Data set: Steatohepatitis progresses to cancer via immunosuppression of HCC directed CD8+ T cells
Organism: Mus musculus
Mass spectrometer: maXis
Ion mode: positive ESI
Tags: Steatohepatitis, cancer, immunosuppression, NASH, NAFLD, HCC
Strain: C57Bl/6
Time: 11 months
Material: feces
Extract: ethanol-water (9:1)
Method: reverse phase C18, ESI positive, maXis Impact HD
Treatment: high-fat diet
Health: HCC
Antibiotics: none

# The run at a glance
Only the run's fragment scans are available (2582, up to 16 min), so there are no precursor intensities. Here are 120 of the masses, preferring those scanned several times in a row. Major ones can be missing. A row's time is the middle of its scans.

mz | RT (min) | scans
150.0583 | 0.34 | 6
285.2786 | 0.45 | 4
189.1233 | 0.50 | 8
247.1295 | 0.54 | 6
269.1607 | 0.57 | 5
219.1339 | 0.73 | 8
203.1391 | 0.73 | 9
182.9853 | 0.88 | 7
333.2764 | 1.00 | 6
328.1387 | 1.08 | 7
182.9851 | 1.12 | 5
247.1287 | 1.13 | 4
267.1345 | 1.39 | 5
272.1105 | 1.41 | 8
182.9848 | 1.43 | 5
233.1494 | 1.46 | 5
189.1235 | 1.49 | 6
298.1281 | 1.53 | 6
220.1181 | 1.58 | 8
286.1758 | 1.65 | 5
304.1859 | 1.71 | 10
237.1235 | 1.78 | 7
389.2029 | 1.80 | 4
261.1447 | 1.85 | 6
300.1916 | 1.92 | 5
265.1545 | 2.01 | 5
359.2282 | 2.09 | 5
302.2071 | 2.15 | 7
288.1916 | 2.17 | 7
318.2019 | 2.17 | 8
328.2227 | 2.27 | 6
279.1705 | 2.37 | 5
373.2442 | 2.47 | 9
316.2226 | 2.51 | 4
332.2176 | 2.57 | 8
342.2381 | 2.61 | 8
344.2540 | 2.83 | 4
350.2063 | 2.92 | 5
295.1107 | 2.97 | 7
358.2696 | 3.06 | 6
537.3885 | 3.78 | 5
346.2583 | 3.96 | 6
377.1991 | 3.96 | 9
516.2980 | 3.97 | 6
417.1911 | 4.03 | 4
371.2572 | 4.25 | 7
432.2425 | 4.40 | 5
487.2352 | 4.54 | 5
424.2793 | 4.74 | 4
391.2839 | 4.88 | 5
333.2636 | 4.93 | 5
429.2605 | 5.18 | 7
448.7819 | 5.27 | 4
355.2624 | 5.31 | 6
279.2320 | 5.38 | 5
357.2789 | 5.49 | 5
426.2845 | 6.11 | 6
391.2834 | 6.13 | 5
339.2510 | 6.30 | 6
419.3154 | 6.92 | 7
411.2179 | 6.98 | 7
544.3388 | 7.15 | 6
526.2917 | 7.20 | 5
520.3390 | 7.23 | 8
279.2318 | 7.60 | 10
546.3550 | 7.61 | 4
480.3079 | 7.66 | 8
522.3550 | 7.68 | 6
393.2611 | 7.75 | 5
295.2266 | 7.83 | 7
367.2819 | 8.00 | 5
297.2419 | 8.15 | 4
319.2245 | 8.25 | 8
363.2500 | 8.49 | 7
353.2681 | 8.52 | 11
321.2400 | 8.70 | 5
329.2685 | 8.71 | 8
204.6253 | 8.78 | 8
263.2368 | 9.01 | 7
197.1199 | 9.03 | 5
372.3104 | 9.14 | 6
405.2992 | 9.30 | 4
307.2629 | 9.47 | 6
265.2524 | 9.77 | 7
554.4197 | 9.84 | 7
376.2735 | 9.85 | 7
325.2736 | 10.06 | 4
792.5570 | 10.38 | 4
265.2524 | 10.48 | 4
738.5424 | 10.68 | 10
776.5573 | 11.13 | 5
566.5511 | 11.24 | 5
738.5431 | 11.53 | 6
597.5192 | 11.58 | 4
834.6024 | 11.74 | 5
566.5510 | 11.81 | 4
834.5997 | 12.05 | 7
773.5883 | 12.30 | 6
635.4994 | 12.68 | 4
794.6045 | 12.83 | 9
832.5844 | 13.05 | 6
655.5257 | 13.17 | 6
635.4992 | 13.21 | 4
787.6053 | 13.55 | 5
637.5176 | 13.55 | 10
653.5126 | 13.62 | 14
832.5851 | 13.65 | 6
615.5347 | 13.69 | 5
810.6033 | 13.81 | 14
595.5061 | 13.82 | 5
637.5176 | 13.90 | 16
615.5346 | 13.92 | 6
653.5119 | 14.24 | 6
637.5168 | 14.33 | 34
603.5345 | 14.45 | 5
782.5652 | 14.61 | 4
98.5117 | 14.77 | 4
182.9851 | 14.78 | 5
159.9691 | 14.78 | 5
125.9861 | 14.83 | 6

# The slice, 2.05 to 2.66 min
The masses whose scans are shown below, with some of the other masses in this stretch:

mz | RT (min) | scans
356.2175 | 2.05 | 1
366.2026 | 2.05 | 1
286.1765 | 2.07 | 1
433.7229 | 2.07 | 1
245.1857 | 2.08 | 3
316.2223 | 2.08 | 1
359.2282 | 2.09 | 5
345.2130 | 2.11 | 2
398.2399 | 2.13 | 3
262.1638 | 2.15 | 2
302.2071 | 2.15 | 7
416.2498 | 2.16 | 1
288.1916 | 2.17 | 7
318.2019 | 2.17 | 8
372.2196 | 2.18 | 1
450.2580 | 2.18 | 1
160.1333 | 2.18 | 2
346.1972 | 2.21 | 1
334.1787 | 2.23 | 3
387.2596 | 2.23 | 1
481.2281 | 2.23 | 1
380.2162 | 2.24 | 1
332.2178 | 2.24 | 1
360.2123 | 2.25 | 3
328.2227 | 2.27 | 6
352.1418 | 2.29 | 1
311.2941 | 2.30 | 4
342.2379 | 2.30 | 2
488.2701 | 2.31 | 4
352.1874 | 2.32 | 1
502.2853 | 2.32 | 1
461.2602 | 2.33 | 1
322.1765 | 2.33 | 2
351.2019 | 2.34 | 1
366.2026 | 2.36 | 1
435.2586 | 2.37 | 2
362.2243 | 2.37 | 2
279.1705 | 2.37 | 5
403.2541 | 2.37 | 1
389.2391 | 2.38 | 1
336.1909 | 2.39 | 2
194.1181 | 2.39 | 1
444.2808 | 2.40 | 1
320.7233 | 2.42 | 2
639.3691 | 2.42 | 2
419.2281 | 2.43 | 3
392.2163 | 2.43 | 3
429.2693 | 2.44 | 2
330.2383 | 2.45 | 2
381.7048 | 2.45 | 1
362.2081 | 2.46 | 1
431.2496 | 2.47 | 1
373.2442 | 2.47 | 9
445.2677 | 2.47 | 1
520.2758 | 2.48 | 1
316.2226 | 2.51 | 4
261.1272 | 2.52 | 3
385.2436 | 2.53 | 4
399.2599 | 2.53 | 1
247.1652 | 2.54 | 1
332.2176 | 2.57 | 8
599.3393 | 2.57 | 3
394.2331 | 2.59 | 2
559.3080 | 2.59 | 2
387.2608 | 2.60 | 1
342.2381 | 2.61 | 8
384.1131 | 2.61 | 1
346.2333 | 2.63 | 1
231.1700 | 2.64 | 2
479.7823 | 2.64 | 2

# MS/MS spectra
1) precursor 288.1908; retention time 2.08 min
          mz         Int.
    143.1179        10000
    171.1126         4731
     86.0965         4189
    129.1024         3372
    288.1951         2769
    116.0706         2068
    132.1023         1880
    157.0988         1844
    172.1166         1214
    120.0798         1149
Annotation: Peaks explained: 171.1126 C8H15N2O2+, 143.1179 C7H15N2O+, 129.1024 C6H13N2O+, 86.0965 C5H12N+. Ion C13H26N3O4+, likely [M+H]+ of C13H25N3O4; structure open. Confidence 0.98.
Chance of each structure for C13H25N3O4 [M+H]+:
  Gly-Ile-Val, CCC(C)C(NC(=O)CN)C(=O)NC(C(=O)O)C(C)C, p=17%
  Gly-Leu-Val, CC(C)CC(NC(=O)CN)C(=O)NC(C(=O)O)C(C)C, p=9%
  Gly-Val-Ile, CCC(C)C(NC(=O)C(NC(=O)CN)C(C)C)C(=O)O, p=3%
  something else, p=71%

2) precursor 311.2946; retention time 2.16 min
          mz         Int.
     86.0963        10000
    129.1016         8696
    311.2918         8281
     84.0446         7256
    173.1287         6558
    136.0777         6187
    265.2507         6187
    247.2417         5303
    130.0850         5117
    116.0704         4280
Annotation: Low-mass fragments fit 86.0963 C5H12N+, 84.0446 C4H6NO+. No formula scored well. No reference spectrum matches.

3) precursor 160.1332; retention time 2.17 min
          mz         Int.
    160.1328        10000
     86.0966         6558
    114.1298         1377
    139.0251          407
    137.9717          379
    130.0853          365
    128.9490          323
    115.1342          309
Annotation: Ion formula C8H18NO2+; adduct and structure open. Confidence 1.00. Likely class: Carboxylic acids and derivatives.

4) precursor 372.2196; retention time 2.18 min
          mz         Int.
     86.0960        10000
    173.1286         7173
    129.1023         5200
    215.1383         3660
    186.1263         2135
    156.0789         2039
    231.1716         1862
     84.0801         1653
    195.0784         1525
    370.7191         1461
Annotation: Low-mass fragments fit 129.1023 C6H13N2O+, 86.0960 C5H12N+, 84.0801 C5H10N+. No formula scored well. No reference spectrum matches.

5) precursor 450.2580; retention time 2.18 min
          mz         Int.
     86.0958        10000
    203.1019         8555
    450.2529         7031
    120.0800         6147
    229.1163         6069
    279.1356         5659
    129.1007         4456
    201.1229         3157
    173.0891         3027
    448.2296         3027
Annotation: Low-mass fragments fit 86.0958 C5H12N+. No formula scored well. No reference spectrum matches.

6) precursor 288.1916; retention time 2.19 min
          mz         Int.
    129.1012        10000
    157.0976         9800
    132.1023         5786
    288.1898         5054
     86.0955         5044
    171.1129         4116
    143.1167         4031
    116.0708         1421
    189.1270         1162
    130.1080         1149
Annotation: Low-mass fragments fit 171.1129 C8H15N2O2+, 157.0976 C7H13N2O2+, 132.1023 C6H14NO2+, 116.0708 C5H10NO2+. No formula scored well. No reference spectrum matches.

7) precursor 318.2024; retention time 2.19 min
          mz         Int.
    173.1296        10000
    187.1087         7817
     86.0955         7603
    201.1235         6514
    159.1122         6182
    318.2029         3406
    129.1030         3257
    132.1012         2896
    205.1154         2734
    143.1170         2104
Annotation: Ion C14H28N3O5+, likely [M+H]+ of C14H27N3O5; structure open. A better scan would help confirm this. Confidence 0.93.

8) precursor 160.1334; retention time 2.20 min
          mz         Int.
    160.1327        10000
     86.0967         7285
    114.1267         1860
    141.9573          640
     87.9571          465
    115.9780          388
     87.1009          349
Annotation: Ion formula C8H18NO2+; adduct and structure open. A better scan would help confirm this. Confidence 0.98.

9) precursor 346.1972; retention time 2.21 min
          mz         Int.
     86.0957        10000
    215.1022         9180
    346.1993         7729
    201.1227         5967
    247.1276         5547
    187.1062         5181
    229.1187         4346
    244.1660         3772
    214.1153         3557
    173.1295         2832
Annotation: No formula scored well. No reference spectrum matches.

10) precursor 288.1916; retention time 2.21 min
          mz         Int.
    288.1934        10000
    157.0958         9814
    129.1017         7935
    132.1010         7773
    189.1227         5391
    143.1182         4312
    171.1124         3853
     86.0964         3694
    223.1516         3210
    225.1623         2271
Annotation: Low-mass fragments fit 171.1124 C8H15N2O2+, 143.1182 C7H15N2O+, 86.0964 C5H12N+. No formula scored well. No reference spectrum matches.

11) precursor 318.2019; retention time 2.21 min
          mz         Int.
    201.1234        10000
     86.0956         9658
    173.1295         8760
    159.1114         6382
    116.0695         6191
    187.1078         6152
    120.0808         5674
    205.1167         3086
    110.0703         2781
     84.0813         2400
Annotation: Ion C14H28N3O5+, likely [M+H]+ of C14H27N3O5; structure open. A better scan would help confirm this. Confidence 0.93.

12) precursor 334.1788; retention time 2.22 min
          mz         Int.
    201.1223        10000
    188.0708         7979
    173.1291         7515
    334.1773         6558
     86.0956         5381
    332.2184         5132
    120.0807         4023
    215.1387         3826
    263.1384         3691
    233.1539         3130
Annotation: Ion C14H28N3O4S+, likely [M+H]+ of C14H27N3O4S; structure open. A better scan would help confirm this. Confidence 0.88.
Chance of each structure for C14H27N3O4S [M+H]+:
  Met-Leu-Ala, CSCCC(N)C(=O)NC(CC(C)C)C(=O)NC(C)C(=O)O, p=11%
  Met-Ile-Ala, CCC(C)C(NC(=O)C(N)CCSC)C(=O)NC(C)C(=O)O, p=7%
  something else, p=82%

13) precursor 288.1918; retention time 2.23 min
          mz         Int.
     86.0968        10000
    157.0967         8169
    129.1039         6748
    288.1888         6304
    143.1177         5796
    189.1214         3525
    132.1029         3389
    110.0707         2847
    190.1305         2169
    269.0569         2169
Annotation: Low-mass fragments fit 157.0967 C7H13N2O2+, 143.1177 C7H15N2O+, 110.0707 C5H8N3+, 86.0968 C5H12N+. No formula scored well. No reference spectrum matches.

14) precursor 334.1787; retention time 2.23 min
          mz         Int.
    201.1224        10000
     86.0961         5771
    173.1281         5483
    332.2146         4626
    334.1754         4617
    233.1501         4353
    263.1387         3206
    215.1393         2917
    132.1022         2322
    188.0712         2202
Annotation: Ion C14H28N3O4S+, likely [M+H]+ of C14H27N3O4S; structure open. A better scan would help confirm this. Confidence 0.88.
Chance of each structure for C14H27N3O4S [M+H]+:
  Met-Leu-Ala, CSCCC(N)C(=O)NC(CC(C)C)C(=O)NC(C)C(=O)O, p=11%
  Met-Ile-Ala, CCC(C)C(NC(=O)C(N)CCSC)C(=O)NC(C)C(=O)O, p=7%
  something else, p=82%

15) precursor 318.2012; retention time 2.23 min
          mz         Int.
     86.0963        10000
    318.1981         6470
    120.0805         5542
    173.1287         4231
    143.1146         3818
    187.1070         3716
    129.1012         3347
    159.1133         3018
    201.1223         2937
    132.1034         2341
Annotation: Low-mass fragments fit 173.1287 C8H17N2O2+, 120.0805 C8H10N+, 86.0963 C5H12N+. Candidate ion formulas, none certain: C14H28N3O5+, score 0.43. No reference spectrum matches.

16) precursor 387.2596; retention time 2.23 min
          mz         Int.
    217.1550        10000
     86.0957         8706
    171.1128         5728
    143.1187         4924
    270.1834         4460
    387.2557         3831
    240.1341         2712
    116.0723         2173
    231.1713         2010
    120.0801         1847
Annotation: Assigned ions: 240.1341 C11H18N3O3+, 217.1550 C10H21N2O3+, 171.1128 C8H15N2O2+, 143.1187 C7H15N2O+, 120.0801 C8H10N+, 86.0957 C5H12N+. Ion formula probably C18H35N4O5+. Confidence 0.80.

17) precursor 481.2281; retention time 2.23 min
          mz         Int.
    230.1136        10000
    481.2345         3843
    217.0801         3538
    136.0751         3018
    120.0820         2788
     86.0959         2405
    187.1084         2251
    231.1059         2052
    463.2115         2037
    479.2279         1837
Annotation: Low-mass fragments fit 86.0959 C5H12N+. No formula scored well. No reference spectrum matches.

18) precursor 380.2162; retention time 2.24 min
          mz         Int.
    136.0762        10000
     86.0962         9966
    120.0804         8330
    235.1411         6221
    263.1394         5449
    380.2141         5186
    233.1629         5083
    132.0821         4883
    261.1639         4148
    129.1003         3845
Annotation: Low-mass fragments fit 136.0762 C8H10NO+, 120.0804 C8H10N+, 86.0962 C5H12N+. No formula scored well. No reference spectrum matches.

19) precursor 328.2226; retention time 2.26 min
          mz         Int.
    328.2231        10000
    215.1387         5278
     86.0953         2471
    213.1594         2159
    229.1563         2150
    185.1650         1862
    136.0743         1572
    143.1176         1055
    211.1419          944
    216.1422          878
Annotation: Fragments: 215.1387 C10H19N2O3+, 213.1594 C11H21N2O2+, 185.1650 C10H21N2O+. Tentatively Ile-Pro-Val, CCC(C)C(N)C(=O)N1CCCC1C(=O)NC(C(=O)O)C(C)C or a related isomer (C16H29N3O4, [M+H]+). Confidence 0.51.
Chance of each structure for C16H29N3O4 [M+H]+:
  Ile-Pro-Val, CCC(C)C(N)C(=O)N1CCCC1C(=O)NC(C(=O)O)C(C)C, p=14%
  Leu-Pro-Val, CC(C)CC(N)C(=O)N1CCCC1C(=O)NC(C(=O)O)C(C)C, p=6%
  Leu-Val-Pro, CC(C)CC(N)C(=O)NC(C(=O)N1CCCC1C(=O)O)C(C)C, p=3%
  something else, p=77%

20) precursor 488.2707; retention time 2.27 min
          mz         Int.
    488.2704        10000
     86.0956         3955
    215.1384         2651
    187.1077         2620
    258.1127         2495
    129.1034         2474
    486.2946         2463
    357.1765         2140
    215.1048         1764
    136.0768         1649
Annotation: No formula scored well. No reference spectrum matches.

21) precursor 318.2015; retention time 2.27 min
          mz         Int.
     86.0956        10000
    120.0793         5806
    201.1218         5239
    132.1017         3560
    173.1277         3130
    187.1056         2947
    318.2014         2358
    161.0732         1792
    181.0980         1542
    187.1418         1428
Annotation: Ion C14H28N3O5+, likely [M+H]+ of C14H27N3O5; structure open. A better scan would help confirm this. Confidence 0.93.

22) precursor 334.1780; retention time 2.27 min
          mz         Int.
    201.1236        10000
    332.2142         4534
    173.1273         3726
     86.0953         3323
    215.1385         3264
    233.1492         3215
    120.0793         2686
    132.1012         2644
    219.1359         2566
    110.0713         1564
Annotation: Low-mass fragments fit 110.0713 C5H8N3+. No formula scored well. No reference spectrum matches.

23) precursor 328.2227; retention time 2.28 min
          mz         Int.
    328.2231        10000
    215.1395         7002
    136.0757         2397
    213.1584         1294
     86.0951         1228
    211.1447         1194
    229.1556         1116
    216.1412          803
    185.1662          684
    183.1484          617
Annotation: Tentatively Ile-Pro-Val, CCC(C)C(N)C(=O)N1CCCC1C(=O)NC(C(=O)O)C(C)C or a related isomer (C16H29N3O4, [M+H]+). Confidence 0.51.
Chance of each structure for C16H29N3O4 [M+H]+:
  Ile-Pro-Val, CCC(C)C(N)C(=O)N1CCCC1C(=O)NC(C(=O)O)C(C)C, p=14%
  Leu-Pro-Val, CC(C)CC(N)C(=O)N1CCCC1C(=O)NC(C(=O)O)C(C)C, p=6%
  Leu-Val-Pro, CC(C)CC(N)C(=O)NC(C(=O)N1CCCC1C(=O)O)C(C)C, p=3%
  something else, p=77%

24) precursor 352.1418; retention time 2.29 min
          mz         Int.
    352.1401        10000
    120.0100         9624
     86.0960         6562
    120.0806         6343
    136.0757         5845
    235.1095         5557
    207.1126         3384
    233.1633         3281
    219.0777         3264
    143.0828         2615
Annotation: Ion formula probably C14H26NO7S+. A better scan would help confirm this.

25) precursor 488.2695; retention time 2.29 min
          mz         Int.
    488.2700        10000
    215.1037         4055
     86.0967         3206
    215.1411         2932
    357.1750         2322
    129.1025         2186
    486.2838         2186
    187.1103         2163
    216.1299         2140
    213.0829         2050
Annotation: Low-mass fragments fit 129.1025 C6H13N2O+, 86.0967 C5H12N+. No formula scored well. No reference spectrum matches.

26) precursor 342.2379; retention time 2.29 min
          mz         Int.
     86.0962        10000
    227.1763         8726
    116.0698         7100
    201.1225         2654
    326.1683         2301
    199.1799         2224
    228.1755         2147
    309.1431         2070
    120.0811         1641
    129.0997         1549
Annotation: Ion C17H32N3O4+, likely [M+H]+ of C17H31N3O4; structure open. A better scan would help confirm this. Confidence 0.77.
Chance of each structure for C17H31N3O4 [M+H]+:
  Ile-Ile-Pro, CCC(C)C(N)C(=O)NC(C(=O)N1CCCC1C(=O)O)C(C)CC, p=14%
  Leu-Ile-Pro, CCC(C)C(NC(=O)C(N)CC(C)C)C(=O)N1CCCC1C(=O)O, p=12%
  Ile-Leu-Pro, CCC(C)C(N)C(=O)NC(CC(C)C)C(=O)N1CCCC1C(=O)O, p=12%
  Leu-Leu-Pro, CC(C)CC(N)C(=O)NC(CC(C)C)C(=O)N1CCCC1C(=O)O, p=8%
  something else, p=54%

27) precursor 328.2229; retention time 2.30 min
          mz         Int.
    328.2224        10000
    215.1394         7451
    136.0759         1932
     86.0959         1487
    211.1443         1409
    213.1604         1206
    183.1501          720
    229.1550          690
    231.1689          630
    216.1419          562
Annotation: Assigned ions: 215.1394 C10H19N2O3+, 211.1443 C11H19N2O2+, 136.0759 C8H10NO+, 86.0959 C5H12N+. Tentatively Ile-Pro-Val, CCC(C)C(N)C(=O)N1CCCC1C(=O)NC(C(=O)O)C(C)C or a related isomer (C16H29N3O4, [M+H]+). Confidence 0.51.
Chance of each structure for C16H29N3O4 [M+H]+:
  Ile-Pro-Val, CCC(C)C(N)C(=O)N1CCCC1C(=O)NC(C(=O)O)C(C)C, p=14%
  Leu-Pro-Val, CC(C)CC(N)C(=O)N1CCCC1C(=O)NC(C(=O)O)C(C)C, p=6%
  Leu-Val-Pro, CC(C)CC(N)C(=O)NC(C(=O)N1CCCC1C(=O)O)C(C)C, p=3%
  something else, p=77%

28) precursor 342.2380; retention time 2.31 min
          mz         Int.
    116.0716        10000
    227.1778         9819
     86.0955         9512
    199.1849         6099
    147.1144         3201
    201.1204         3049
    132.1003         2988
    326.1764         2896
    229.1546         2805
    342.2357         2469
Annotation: Ion formula probably C17H32N3O4+. Some main peaks are unassigned, so the spectrum may be mixed.

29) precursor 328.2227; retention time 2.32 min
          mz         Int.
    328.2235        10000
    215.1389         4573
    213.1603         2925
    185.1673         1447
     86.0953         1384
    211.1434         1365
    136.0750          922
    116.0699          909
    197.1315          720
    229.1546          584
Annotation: Tentatively Ile-Pro-Val, CCC(C)C(N)C(=O)N1CCCC1C(=O)NC(C(=O)O)C(C)C or a related isomer (C16H29N3O4, [M+H]+). Confidence 0.51.
Chance of each structure for C16H29N3O4 [M+H]+:
  Ile-Pro-Val, CCC(C)C(N)C(=O)N1CCCC1C(=O)NC(C(=O)O)C(C)C, p=14%
  Leu-Pro-Val, CC(C)CC(N)C(=O)N1CCCC1C(=O)NC(C(=O)O)C(C)C, p=6%
  Leu-Val-Pro, CC(C)CC(N)C(=O)NC(C(=O)N1CCCC1C(=O)O)C(C)C, p=3%
  something else, p=77%

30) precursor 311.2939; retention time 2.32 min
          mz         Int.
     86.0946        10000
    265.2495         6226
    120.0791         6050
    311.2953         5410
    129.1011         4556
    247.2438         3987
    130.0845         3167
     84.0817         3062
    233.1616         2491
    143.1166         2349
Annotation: No formula scored well. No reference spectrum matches.

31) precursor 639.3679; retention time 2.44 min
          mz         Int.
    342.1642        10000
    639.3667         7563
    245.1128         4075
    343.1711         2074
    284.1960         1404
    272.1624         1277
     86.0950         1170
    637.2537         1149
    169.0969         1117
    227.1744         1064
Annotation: Low-mass fragments fit 169.0969 C8H13N2O2+. No formula scored well. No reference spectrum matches.

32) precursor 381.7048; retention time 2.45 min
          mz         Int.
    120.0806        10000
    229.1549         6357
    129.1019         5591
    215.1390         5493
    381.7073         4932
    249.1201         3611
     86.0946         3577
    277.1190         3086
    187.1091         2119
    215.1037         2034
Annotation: Low-mass fragments fit 129.1019 C6H13N2O+, 120.0806 C8H10N+. No formula scored well. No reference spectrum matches.

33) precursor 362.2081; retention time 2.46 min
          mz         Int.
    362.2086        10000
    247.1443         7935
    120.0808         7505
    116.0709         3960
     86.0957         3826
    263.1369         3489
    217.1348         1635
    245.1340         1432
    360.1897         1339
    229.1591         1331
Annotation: Tentatively Val-Phe-Pro, CC(C)C(N)C(=O)NC(Cc1ccccc1)C(=O)N1CCCC1C(=O)O or a related isomer (C19H27N3O4, [M+H]+). Confidence 0.51. Likely class: Carboxylic acids and derivatives.

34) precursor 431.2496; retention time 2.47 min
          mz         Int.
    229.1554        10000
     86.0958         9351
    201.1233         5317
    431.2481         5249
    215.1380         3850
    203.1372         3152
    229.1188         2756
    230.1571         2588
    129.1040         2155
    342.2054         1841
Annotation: Ion C19H35N4O7+, likely [M+H]+ of C19H34N4O7; structure open. Confidence 0.95.

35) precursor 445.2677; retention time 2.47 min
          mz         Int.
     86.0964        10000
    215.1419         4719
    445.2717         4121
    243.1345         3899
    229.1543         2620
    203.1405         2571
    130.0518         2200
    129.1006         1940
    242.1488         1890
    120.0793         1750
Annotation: Low-mass fragments fit 86.0964 C5H12N+. No formula scored well. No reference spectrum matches.

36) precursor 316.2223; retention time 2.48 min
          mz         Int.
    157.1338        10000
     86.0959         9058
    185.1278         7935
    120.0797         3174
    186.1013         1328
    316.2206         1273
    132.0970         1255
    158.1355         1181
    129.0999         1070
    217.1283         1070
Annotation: Ion C15H30N3O4+, likely [M+H]+ of C15H29N3O4; structure open. Confidence 0.80.
Chance of each structure for C15H29N3O4 [M+H]+:
  Leu-Ala-Leu, CC(C)CC(N)C(=O)NC(C)C(=O)NC(CC(C)C)C(=O)O, p=15%
  Ala-Ile-Ile, CCC(C)C(NC(=O)C(NC(=O)C(C)N)C(C)CC)C(=O)O, p=8%
  Ala-Leu-Ile, CCC(C)C(NC(=O)C(CC(C)C)NC(=O)C(C)N)C(=O)O, p=6%
  Ala-Ile-Leu, CCC(C)C(NC(=O)C(C)N)C(=O)NC(CC(C)C)C(=O)O, p=6%
  Ile-Ala-Ile, CCC(C)C(N)C(=O)NC(C)C(=O)NC(C(=O)O)C(C)CC, p=5%
  something else, p=60%

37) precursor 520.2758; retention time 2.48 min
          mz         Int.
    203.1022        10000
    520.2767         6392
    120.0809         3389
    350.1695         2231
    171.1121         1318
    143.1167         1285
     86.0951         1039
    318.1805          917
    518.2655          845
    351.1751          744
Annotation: Ion formula probably C25H38N5O7+. Confidence 0.54.

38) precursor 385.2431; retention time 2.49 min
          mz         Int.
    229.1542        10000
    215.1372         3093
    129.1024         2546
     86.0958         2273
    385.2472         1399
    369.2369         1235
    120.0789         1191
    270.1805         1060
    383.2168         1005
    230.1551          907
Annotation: Ion C18H33N4O5+, likely [M+H]+ of C18H32N4O5; structure open. Confidence 0.87.

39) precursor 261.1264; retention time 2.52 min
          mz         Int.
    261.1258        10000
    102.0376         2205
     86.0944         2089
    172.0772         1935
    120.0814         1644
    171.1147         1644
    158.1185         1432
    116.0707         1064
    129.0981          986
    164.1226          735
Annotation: Ion formula probably C11H21N2O3S+. A better scan would help confirm this.

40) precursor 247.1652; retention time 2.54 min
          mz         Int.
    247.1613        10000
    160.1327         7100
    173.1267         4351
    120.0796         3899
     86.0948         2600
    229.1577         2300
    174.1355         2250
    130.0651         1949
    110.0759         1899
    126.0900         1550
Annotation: No formula scored well. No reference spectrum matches.

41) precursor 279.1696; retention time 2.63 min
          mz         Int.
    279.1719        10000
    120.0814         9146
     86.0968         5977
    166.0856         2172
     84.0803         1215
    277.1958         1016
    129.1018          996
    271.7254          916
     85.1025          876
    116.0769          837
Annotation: Low-mass fragments fit 129.1018 C6H13N2O+, 86.0968 C5H12N+, 84.0803 C5H10N+. No formula scored well. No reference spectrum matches.

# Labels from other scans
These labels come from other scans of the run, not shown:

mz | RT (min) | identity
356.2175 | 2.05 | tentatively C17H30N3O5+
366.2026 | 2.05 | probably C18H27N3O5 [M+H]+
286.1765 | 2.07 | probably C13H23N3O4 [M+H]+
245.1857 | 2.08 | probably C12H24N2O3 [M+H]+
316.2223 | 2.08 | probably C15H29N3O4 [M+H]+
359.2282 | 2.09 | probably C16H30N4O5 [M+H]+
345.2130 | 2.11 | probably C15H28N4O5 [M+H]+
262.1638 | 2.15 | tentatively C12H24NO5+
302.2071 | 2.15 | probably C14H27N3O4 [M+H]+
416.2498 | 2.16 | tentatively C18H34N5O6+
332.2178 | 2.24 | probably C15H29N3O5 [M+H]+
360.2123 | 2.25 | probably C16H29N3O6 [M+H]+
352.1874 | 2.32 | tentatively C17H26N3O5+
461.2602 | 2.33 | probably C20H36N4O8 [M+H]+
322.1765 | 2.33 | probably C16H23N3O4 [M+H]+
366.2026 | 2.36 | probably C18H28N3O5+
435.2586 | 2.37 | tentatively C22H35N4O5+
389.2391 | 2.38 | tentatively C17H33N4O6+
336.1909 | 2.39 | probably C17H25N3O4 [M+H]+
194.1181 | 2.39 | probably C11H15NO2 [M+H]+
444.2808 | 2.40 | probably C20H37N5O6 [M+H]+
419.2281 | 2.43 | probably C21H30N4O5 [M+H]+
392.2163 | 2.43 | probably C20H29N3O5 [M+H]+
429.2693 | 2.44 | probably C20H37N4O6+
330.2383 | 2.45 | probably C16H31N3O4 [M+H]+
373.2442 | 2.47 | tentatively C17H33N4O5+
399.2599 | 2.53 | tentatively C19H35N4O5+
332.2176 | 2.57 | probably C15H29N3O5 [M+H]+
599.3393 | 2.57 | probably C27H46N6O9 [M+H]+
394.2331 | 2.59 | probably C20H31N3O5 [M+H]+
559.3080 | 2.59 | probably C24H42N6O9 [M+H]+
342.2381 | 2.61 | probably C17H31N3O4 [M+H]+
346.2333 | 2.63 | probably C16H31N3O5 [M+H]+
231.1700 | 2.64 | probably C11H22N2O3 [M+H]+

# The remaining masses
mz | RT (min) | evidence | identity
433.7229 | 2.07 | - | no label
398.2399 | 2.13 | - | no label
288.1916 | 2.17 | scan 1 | probably C13H25N3O4 [M+H]+
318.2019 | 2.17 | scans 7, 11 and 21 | probably C14H27N3O5 [M+H]+
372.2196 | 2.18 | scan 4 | no label
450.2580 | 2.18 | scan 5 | no label
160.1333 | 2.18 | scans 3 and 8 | C8H18NO2+
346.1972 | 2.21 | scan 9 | no label
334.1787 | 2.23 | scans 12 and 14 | probably C14H27N3O4S [M+H]+
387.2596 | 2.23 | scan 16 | tentatively C18H35N4O5+
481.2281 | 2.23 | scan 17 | no label
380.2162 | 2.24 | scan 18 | no label
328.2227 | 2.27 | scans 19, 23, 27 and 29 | tentatively Ile-Pro-Val or an isomer, C16H29N3O4 [M+H]+
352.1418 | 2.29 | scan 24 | tentatively C14H26NO7S+
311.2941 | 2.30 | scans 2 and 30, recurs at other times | no label (perhaps background, or a peak's tail)
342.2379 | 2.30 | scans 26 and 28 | probably C17H31N3O4 [M+H]+
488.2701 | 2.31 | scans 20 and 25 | no label
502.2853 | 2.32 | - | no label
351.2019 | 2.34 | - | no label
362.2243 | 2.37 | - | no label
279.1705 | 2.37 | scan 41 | no label
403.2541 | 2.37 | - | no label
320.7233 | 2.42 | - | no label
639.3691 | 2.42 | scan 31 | no label
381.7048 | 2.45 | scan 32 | no label
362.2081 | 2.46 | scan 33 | tentatively Val-Phe-Pro or an isomer, C19H27N3O4 [M+H]+
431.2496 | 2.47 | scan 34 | probably C19H34N4O7 [M+H]+
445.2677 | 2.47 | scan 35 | no label
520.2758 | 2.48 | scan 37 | tentatively C25H38N5O7+
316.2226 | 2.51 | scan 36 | probably C15H29N3O4 [M+H]+
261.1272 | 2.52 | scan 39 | tentatively C11H21N2O3S+
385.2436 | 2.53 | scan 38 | probably C18H32N4O5 [M+H]+
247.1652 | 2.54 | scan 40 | no label
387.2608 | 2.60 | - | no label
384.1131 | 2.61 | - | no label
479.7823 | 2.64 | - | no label